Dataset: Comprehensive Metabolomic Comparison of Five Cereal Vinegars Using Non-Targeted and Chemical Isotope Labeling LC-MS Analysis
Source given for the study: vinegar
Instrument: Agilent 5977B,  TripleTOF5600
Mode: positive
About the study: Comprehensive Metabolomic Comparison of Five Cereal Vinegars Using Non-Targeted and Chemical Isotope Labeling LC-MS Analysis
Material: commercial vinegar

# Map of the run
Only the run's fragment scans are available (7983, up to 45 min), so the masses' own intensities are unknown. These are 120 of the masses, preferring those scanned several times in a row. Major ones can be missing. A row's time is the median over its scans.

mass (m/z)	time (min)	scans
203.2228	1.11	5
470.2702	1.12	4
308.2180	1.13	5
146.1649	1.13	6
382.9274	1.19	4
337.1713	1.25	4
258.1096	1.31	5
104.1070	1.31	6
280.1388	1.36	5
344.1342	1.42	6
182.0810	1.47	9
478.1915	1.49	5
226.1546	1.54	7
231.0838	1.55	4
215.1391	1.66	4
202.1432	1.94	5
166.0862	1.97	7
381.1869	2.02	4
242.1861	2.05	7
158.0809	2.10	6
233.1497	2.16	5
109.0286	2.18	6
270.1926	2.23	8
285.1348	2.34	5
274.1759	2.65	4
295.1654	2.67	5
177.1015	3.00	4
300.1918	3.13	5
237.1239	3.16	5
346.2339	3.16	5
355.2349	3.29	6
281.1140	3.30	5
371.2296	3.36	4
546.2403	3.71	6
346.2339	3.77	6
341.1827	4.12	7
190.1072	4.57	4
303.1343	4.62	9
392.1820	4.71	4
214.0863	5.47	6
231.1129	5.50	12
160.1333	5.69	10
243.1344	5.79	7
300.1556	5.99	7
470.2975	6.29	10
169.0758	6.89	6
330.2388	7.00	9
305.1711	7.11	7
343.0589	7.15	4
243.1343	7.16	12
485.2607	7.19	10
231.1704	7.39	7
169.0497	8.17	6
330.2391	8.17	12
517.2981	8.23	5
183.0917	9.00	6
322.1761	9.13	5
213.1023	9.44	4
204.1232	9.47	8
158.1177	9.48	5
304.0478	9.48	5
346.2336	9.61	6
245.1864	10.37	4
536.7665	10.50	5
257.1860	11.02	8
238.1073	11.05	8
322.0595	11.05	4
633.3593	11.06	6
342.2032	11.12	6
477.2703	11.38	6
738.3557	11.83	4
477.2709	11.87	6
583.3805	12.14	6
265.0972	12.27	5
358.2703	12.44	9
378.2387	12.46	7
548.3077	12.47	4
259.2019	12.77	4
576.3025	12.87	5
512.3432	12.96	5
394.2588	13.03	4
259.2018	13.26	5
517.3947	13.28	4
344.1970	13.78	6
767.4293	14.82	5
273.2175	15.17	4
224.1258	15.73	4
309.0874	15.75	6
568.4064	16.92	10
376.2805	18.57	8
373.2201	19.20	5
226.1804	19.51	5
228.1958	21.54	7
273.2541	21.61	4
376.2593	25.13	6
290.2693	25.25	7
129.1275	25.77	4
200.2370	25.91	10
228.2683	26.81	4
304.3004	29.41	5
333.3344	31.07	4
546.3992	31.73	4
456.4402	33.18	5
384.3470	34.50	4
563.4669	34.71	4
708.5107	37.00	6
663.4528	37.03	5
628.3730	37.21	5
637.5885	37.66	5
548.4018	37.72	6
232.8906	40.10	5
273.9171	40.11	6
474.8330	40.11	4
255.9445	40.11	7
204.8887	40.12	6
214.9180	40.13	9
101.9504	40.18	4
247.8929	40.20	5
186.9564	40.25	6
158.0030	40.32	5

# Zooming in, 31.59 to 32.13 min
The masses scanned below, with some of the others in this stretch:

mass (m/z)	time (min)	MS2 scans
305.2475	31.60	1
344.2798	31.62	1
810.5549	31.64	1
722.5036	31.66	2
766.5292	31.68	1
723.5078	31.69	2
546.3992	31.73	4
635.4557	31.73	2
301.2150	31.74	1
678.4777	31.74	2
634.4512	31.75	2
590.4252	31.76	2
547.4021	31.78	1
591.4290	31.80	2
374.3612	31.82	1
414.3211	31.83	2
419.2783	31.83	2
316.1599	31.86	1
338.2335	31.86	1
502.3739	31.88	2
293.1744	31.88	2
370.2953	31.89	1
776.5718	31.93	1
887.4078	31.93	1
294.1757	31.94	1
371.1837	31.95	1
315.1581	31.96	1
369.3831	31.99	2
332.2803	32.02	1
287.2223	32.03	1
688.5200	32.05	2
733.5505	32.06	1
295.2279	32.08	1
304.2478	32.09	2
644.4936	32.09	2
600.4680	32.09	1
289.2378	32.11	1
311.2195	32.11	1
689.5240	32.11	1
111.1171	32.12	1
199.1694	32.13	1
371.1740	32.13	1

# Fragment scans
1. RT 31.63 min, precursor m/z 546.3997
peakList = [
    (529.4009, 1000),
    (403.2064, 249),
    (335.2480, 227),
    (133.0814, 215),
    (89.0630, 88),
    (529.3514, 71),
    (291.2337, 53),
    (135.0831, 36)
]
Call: Composition C29H56NO8+; not identified further. This scan alone may not settle the call. Estimated probability 0.94.
Peak formulas, by exact mass: 291.2337 C19H31O2+

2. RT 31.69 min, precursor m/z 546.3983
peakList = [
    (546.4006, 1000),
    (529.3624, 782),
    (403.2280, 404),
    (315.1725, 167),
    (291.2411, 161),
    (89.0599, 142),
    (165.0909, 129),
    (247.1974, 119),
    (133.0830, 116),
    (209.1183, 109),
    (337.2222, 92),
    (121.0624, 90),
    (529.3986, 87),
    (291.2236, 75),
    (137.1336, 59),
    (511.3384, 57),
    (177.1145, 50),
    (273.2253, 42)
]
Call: Composition C29H56NO8+; not identified further. This scan alone may not settle the call.

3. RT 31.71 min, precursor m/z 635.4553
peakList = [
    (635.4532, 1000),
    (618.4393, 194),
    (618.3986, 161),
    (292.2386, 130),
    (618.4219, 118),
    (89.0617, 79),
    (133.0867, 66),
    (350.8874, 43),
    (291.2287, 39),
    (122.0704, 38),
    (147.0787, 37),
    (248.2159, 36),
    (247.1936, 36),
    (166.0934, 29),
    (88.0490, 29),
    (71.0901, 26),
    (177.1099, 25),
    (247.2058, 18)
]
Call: Best ion formula, uncertain: C33H64NO10+. What was isolated is the M+1 isotope of that ion. Estimated probability 0.54.

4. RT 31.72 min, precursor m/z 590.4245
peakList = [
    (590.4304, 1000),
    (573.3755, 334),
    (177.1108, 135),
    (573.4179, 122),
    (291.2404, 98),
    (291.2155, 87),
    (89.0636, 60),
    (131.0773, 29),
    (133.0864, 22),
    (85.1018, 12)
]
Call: Best ion formula, uncertain: C31H60NO9+.

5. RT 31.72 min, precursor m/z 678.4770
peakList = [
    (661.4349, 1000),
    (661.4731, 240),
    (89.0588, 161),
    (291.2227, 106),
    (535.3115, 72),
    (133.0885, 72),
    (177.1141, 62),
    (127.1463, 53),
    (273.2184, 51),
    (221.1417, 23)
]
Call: Best ion formula, uncertain: C35H68NO11+. This scan alone may not settle the call.

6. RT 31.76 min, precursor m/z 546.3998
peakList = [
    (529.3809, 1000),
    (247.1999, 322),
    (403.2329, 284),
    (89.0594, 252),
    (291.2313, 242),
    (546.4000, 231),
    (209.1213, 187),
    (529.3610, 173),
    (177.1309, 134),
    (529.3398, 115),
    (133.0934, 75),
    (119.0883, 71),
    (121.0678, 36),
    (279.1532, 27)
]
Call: Composition C29H56NO8+; not identified further. This scan alone may not settle the call.

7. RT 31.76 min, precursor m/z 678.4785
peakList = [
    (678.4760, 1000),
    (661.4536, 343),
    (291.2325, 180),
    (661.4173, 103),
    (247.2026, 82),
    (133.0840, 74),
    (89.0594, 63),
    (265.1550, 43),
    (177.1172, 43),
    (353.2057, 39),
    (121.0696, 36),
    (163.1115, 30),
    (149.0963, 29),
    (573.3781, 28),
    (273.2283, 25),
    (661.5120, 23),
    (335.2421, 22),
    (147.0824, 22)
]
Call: Tentatively CCCCCCCCCc1ccc(OCCOCCOCCOCCOCCOCCOCCOCCOCCOCCO)cc1 (C35H64O11, [M+NH4]+). This scan alone may not settle the call. Estimated probability 0.64.
Peak formulas, by exact mass: 678.4760 precursor; 661.4536 C35H65O11+ (NH3 lost); 335.2421 C17H35O6+; 291.2325 C19H31O2+; 163.1115 C11H15O+; 149.0963 C10H13O+; 89.0594 C4H9O2+
Ranked candidates for C35H64O11 [M+NH4]+: CCCCCCCCCc1ccc(OCCOCCOCCOCCOCCOCCOCCOCCOCCOCCO)cc1: 0.64; other: 0.36

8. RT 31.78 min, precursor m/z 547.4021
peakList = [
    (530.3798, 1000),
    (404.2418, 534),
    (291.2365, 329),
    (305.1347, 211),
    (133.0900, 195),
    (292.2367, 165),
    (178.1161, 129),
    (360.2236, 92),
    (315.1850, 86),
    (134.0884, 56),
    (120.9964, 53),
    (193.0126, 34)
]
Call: C29H56NO8+; most likely C29H52O8 as [M+NH4]+. No structure assigned. What was isolated is the M+1 isotope of that ion. Estimated probability 0.87.

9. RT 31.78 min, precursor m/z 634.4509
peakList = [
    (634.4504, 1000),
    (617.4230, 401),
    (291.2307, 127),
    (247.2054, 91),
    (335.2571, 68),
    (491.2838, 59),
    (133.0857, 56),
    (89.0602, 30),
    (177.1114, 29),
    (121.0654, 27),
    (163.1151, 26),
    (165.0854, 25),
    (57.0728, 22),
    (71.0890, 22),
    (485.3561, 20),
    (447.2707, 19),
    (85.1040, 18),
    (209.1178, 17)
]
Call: Tentatively Nonoxynol-9, CCCCCCCCCc1ccc(OCCOCCOCCOCCOCCOCCOCCOCCOCCO)cc1 (C33H60O10, [M+NH4]+). Estimated probability 0.64. Class: Phenol ethers.
Peak formulas, by exact mass: 634.4504 precursor; 617.4230 C33H61O10+ (NH3 lost); 491.2838 C24H43O10+ (C9H21N lost); 335.2571 C21H35O3+; 291.2307 C19H31O2+; 247.2054 C17H27O+; 209.1178 C12H17O3+; 177.1114 C8H17O4+; 133.0857 C6H13O3+; 121.0654 C8H9O+; 89.0602 C4H9O2+
Ranked candidates for C33H60O10 [M+NH4]+: Nonoxynol-9, CCCCCCCCCc1ccc(OCCOCCOCCOCCOCCOCCOCCOCCOCCO)cc1: 0.64; CCCCCCC(C)(C)c1ccc(OCCOCCOCCOCCOCCOCCOCCOCCOCCO)cc1: 0.07; CCC(C)CCC(CC)c1ccc(OCCOCCOCCOCCOCCOCCOCCOCCOCCO)cc1: 0.06; CCC(C)CC(C)(CC)c1ccc(OCCOCCOCCOCCOCCOCCOCCOCCOCCO)cc1: 0.04; other: 0.19

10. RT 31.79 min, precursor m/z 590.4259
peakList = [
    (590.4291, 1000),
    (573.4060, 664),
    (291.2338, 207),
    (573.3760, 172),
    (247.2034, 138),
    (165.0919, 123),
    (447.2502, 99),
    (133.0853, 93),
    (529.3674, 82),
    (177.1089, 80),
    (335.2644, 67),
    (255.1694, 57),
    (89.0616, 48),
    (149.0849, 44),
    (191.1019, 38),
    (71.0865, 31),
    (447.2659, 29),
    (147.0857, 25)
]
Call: Composition C31H60NO9+; not identified further. This scan alone may not settle the call.

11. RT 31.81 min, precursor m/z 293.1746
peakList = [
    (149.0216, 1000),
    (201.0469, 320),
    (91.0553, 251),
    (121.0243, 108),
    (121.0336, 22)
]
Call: Best ion formula, uncertain: C17H25O4+. This scan alone may not settle the call. Some main peaks are unassigned, so the spectrum may be mixed.

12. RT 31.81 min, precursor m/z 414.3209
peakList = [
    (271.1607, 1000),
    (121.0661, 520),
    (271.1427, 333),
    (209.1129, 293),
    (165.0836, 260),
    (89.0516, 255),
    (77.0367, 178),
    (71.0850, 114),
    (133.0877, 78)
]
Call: Best ion formula, uncertain: C23H44NO5+.

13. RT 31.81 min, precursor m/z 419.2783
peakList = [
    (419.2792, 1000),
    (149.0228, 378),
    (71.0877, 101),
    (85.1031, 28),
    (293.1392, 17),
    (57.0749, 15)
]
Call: Best ion formula, uncertain: C23H40NaO5+. This ion alone may not settle the call. Estimated probability 0.82.
Peak formulas, by exact mass: 419.2792 precursor; 149.0228 C8H5O3+

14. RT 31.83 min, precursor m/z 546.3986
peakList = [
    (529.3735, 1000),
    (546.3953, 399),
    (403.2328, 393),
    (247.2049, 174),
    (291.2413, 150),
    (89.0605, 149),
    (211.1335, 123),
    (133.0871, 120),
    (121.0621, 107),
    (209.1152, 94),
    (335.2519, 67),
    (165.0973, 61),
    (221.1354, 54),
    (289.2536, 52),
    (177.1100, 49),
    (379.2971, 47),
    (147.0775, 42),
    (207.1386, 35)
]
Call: C29H56NO8+; most likely C29H52O8 as [M+NH4]+. No structure assigned. Estimated probability 0.95.
Peak formulas, by exact mass: 546.3953 precursor; 529.3735 C29H53O8+ (NH3 lost); 403.2328 C20H35O8+ (C9H21N lost); 289.2536 C20H33O+; 247.2049 C17H27O+; 211.1335 C12H19O3+
Ranked candidates for C29H52O8 [M+NH4]+: CCCCCCC(C)(C)c1ccc(OCCOCCOCCOCCOCCOCCOCCO)cc1: 0.31; CCCCCCCCCc1ccc(OCCOCCOCCOCCOCCOCCOCCO)cc1: 0.15; CCC(C)CCC(CC)c1ccc(OCCOCCOCCOCCOCCOCCOCCO)cc1: 0.05; CC(C)CCCCCCc1ccc(OCCOCCOCCOCCOCCOCCOCCO)cc1: 0.04; other: 0.45

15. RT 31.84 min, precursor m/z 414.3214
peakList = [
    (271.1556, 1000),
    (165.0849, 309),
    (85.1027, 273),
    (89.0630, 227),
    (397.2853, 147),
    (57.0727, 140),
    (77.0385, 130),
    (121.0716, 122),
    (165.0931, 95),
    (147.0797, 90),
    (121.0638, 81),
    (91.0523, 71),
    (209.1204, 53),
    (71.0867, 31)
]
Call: Best ion formula, uncertain: C23H44NO5+. This scan alone may not settle the call.

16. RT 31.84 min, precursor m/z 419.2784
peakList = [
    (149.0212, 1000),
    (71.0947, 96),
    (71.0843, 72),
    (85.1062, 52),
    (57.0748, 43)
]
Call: Best ion formula, uncertain: C23H40NaO5+. This ion alone may not settle the call. Estimated probability 0.77.
Peak formulas, by exact mass: 149.0212 C6H6NaO3+

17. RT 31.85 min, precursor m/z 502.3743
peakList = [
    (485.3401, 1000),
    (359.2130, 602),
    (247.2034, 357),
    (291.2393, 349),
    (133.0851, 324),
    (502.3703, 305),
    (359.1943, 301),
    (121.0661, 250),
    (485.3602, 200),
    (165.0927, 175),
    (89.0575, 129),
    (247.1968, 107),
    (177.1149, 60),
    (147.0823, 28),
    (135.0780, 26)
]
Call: Best ion formula, uncertain: C27H52NO7+. This scan alone may not settle the call. Some main peaks are unassigned, so the spectrum may be mixed.

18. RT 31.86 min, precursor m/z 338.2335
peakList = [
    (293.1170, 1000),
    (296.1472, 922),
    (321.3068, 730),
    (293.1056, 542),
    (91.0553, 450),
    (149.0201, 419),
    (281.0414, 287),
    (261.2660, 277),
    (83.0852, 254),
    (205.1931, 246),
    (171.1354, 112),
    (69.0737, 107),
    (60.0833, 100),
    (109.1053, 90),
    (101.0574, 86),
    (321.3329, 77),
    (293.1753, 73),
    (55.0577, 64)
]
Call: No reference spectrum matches. No confident formula. Low-mass fragments fit 91.0553 C7H7+, 83.0852 C6H11+. Often a marker: 91.0553 (benzyl or tropylium); isomers are possible.

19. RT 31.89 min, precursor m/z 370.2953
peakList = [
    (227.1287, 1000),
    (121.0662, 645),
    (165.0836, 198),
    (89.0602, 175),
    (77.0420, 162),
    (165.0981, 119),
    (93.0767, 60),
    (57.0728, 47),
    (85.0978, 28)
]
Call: C21H40NO4+; most likely C21H36O4 as [M+NH4]+. No structure assigned. Estimated probability 0.90.
Peak formulas, by exact mass: 227.1287 C12H19O4+ (C9H21N lost); 121.0662 C8H9O+
Ranked candidates for C21H36O4 [M+NH4]+: CCCCCCC(C)(C)c1ccc(OCCOCCOCCO)cc1: 0.43; 2-[2-[2-(4-nonylphenoxy)ethoxy]ethoxy]ethanol, CCCCCCCCCc1ccc(OCCOCCOCCO)cc1: 0.03; other: 0.54

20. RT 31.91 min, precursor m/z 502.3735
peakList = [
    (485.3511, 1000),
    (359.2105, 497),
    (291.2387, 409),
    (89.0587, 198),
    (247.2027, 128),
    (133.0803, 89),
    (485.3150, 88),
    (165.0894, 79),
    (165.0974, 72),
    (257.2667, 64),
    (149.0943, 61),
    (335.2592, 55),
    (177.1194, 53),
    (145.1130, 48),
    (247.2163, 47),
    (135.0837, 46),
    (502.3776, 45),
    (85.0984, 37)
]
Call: C27H52NO7+; most likely C27H48O7 as [M+NH4]+. No structure assigned. This scan alone may not settle the call. Estimated probability 0.84.
Peak formulas, by exact mass: 502.3776 precursor; 485.3511 C27H49O7+ (NH3 lost)
Ranked candidates for C27H48O7 [M+NH4]+: CCCCCCC(C)(C)c1ccc(OCCOCCOCCOCCOCCOCCO)cc1: 0.11; CCCCCCCCCc1ccc(OCCOCCOCCOCCOCCOCCO)cc1: 0.10; other: 0.79

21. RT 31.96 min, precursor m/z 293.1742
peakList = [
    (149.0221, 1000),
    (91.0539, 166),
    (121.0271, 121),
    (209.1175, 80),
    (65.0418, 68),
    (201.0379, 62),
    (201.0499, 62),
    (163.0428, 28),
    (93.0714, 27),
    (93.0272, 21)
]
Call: Composition C17H25O4+; not identified further. This scan alone may not settle the call.

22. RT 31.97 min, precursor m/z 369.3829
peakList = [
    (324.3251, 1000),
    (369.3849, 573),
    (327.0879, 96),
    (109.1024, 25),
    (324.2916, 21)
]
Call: C23H49N2O+; most likely C23H48N2O as [M+H]+. No structure assigned. Estimated probability 0.78.
Peak formulas, by exact mass: 369.3849 precursor; 324.3251 C21H42NO+ (C2H7N lost)
Ranked candidates for C23H48N2O [M+H]+: Stearamidopropyl dimethylamine, CCCCCCCCCCCCCCCCCC(=O)NCCCN(C)C: 0.48; N-[3-(dimethylamino)propyl]-16-methylheptadecanamide, CC(C)CCCCCCCCCCCCCCC(=O)NCCCN(C)C: 0.23; N-[1-(dimethylamino)propan-2-yl]octadecanamide, CCCCCCCCCCCCCCCCCC(=O)NC(C)CN(C)C: 0.07; other: 0.22

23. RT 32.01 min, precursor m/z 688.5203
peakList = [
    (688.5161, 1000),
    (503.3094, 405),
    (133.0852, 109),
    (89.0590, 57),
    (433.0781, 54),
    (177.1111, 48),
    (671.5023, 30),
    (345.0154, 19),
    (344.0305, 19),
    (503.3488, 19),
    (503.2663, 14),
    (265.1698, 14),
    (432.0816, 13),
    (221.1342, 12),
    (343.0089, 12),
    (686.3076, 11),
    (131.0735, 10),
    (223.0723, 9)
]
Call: C34H74NO12+; most likely C34H70O12 as [M+NH4]+. No structure assigned. Estimated probability 0.93. Class: Organooxygen compounds.
Peak formulas, by exact mass: 688.5161 precursor; 503.3094 C22H47O12+ (C12H27N lost); 133.0852 C6H13O3+; 89.0590 C4H9O2+
Ranked candidates for C34H70O12 [M+NH4]+: CCCCCCCCCCCCOCCOCCOCCOCCOCCOCCOCCOCCOCCOCCOCCO: 0.15; CCCCCCCCCCC(C)OCCOCCOCCOCCOCCOCCOCCOCCOCCOCCOCCO (in silico): 0.05; other: 0.80

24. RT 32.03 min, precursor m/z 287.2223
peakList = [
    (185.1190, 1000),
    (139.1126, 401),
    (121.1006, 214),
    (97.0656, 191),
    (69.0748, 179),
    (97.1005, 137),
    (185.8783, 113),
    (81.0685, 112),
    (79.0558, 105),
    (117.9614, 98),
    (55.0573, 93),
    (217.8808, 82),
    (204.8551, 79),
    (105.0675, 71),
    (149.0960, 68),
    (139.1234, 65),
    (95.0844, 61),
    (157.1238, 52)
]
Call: Best ion formula, uncertain: C16H31O4+. This scan alone may not settle the call.

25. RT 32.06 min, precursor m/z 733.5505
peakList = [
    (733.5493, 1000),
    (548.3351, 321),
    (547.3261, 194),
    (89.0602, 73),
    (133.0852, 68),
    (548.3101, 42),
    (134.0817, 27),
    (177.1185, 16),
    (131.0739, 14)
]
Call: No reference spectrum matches. No confident formula. Low-mass fragments fit 134.0817 C5H12NO3+, 89.0602 C4H9O2+. Often a marker: 89.0602 (polyethylene glycol unit); isomers are possible.

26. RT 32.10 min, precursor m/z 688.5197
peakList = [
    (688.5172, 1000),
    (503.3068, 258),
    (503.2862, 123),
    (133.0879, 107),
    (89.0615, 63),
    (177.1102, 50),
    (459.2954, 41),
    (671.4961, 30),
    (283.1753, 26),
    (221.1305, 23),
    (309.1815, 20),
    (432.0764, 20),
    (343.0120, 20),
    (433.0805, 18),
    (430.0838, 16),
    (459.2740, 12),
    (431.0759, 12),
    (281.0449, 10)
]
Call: Best ion formula, uncertain: C34H74NO12+. Estimated probability 0.58.
Peak formulas, by exact mass: 688.5172 precursor; 671.4961 C34H71O12+ (NH3 lost); 503.3068 C22H47O12+ (C12H27N lost); 283.1753 C12H27O7+

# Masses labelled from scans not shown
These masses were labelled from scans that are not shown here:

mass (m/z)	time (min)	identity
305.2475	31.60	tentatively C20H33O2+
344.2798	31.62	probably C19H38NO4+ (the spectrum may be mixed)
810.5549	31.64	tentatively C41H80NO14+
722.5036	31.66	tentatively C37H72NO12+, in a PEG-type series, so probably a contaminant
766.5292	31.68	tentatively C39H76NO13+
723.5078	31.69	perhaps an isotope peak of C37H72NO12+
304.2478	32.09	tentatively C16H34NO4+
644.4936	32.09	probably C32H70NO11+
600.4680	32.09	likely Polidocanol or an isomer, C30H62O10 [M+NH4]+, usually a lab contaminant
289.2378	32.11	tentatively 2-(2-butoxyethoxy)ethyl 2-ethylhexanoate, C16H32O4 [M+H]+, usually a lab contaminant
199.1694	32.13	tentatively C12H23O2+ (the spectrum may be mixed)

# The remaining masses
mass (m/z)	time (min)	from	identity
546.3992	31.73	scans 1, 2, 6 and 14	probably C29H52O8 [M+NH4]+, in a PEG-type series, so probably a contaminant
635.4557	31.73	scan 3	perhaps an isotope peak of C33H64NO10+
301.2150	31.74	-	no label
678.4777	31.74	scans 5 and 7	tentatively CCCCCCCCCc1ccc(OCCOCCOCCOCCOCCOCCOCCOCCOCCOCCO)cc1, C35H64O11 [M+NH4]+, usually a lab contaminant
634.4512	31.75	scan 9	tentatively Nonoxynol-9, C33H60O10 [M+NH4]+, usually a lab contaminant
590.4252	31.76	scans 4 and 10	tentatively C31H60NO9+, in a PEG-type series, so probably a contaminant
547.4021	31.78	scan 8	perhaps an isotope peak of C29H56NO8+
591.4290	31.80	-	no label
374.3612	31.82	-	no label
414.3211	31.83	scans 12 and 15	tentatively C23H44NO5+
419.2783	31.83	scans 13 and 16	tentatively C23H40NaO5+
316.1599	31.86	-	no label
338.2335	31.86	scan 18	no label
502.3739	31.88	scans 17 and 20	probably C27H48O7 [M+NH4]+, in a PEG-type series, so probably a contaminant
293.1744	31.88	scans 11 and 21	tentatively C17H25O4+ (the spectrum may be mixed)
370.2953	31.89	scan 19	probably C21H36O4 [M+NH4]+
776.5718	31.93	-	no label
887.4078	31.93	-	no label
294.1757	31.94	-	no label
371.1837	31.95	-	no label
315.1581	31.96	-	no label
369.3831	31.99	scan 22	probably C23H48N2O [M+H]+
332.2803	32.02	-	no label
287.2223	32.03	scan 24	tentatively C16H31O4+
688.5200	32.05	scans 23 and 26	probably C34H70O12 [M+NH4]+
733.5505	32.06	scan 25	no label
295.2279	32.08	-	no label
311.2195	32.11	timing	probably [M+Na]+ of the molecule that gives 289.2378 (tentatively 2-(2-butoxyethoxy)ethyl 2-ethylhexanoate), usually a lab contaminant
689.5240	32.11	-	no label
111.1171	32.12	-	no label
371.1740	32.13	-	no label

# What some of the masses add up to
- At 32.11 min, 2 masses probably come from one molecule, tentatively 2-(2-butoxyethoxy)ethyl 2-ethylhexanoate (C16H32O4), usually a lab contaminant: 289.2378 [M+H]+ and 311.2195 [M+Na]+.